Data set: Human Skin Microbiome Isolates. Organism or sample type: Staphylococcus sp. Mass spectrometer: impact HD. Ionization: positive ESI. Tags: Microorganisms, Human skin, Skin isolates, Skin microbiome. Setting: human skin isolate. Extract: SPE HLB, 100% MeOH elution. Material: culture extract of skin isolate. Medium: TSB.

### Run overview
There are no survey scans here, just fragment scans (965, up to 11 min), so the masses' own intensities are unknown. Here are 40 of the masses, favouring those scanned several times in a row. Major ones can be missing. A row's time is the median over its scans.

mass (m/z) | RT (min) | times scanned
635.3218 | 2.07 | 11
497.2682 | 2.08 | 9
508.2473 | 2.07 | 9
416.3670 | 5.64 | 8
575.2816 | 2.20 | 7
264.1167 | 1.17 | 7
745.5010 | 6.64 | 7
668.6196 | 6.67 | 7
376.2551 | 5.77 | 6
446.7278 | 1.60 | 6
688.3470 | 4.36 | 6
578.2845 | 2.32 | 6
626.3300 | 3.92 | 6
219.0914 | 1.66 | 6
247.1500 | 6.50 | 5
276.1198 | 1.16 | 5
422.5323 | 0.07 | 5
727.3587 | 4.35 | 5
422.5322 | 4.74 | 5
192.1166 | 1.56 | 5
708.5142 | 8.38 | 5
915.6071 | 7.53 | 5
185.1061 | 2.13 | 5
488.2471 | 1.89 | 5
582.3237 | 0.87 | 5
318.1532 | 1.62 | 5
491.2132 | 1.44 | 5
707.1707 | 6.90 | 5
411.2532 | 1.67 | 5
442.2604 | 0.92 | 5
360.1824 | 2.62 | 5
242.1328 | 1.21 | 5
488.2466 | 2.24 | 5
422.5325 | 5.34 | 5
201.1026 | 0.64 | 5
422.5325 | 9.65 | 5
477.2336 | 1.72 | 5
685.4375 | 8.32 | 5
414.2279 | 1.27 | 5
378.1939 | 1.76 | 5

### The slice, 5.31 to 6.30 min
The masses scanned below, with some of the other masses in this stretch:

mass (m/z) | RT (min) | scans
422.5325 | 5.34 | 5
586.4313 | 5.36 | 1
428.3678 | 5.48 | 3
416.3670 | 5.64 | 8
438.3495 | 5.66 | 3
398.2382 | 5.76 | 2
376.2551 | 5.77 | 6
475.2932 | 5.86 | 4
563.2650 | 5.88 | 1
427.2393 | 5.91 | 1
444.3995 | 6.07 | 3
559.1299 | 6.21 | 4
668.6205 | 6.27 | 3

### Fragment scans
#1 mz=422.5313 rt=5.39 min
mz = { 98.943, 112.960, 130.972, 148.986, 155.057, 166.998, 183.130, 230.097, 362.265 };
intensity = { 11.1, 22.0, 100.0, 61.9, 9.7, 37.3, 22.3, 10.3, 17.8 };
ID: Reads as inorganic or metal-containing ion.

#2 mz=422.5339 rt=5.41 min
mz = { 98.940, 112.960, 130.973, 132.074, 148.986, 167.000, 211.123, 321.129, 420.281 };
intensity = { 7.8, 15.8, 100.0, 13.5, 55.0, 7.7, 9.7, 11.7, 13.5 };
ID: Reads as inorganic or metal-containing ion.

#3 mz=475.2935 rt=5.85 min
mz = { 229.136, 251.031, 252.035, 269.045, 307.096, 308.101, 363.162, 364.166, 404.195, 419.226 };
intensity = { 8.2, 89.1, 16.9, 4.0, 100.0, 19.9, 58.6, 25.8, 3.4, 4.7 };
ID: Ion formula probably C26H35N8O+. Another ion of the same compound would help confirm this. Much of the strong signal is not assigned to this ion.

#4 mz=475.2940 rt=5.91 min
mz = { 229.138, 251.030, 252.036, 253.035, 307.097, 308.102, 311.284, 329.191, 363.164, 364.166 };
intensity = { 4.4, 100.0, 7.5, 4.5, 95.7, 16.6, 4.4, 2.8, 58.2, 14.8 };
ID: Ion formula probably C26H35N8O+. Another ion of the same compound would help confirm this. Much of the strong signal is not assigned to this ion.

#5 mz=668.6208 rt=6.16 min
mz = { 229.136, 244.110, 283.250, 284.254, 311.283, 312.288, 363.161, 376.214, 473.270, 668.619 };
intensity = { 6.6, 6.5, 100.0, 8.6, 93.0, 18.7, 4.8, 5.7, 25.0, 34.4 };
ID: Ion formula probably C41H82NO5+. The call may need more than this one scan.

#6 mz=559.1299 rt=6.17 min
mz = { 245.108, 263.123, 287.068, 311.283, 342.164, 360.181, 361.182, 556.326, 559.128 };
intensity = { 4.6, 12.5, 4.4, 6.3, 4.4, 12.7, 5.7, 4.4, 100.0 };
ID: Ion formula probably C26H25ClN6NaO3S+. A better scan would help confirm this.
Possible structures for C26H25ClN6O3S [M+Na]+ (probability): N#CCCN(C1CCCC1)S(=O)(=O)c1ccc(Nc2ncc3c(n2)-c2ccc(Cl)cc2NC(=O)C3)cc1, p=0.08; [C-]#[N+]CCN(C1CCCC1)S(=O)(=O)c1ccc(Nc2ncc3c(n2)-c2ccc(Cl)cc2NC(=O)C3)cc1, p=0.03; something else, p=0.89
Peak assignments: 360.181 = C21H22N5O+; 559.128 = C26H25ClN6NaO3S+ (precursor)

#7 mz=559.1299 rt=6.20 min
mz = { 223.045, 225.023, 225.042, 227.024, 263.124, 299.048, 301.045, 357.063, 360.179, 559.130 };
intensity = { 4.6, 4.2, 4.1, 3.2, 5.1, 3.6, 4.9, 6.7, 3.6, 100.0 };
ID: Ion formula probably C26H25ClN6NaO3S+. A better scan would help confirm this.
Possible structures for C26H25ClN6O3S [M+Na]+ (probability): N#CCCN(C1CCCC1)S(=O)(=O)c1ccc(Nc2ncc3c(n2)-c2ccc(Cl)cc2NC(=O)C3)cc1, p=0.08; [C-]#[N+]CCN(C1CCCC1)S(=O)(=O)c1ccc(Nc2ncc3c(n2)-c2ccc(Cl)cc2NC(=O)C3)cc1, p=0.03; something else, p=0.89

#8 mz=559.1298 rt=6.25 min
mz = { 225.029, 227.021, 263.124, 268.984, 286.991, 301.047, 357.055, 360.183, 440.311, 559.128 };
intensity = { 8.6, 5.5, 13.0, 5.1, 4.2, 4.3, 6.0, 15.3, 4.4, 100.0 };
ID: Ion formula probably C26H25ClN6NaO3S+. A better scan would help confirm this.
Possible structures for C26H25ClN6O3S [M+Na]+ (probability): N#CCCN(C1CCCC1)S(=O)(=O)c1ccc(Nc2ncc3c(n2)-c2ccc(Cl)cc2NC(=O)C3)cc1, p=0.08; [C-]#[N+]CCN(C1CCCC1)S(=O)(=O)c1ccc(Nc2ncc3c(n2)-c2ccc(Cl)cc2NC(=O)C3)cc1, p=0.03; something else, p=0.89
Peak assignments: 360.183 = C23H24N2O2+•; 559.128 = C26H25ClN6NaO3S+ (precursor)

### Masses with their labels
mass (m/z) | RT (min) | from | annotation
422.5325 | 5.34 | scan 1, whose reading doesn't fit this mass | unassigned
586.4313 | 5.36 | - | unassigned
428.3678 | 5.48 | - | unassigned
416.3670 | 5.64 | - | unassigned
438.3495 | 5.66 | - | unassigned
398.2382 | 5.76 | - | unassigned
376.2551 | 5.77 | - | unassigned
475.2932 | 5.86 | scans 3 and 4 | tentatively C26H35N8O+ (the spectrum may be mixed)
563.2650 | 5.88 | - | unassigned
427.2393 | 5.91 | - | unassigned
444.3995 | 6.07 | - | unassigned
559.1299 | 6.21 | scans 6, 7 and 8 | tentatively C26H25ClN6NaO3S+
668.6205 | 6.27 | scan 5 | tentatively C41H82NO5+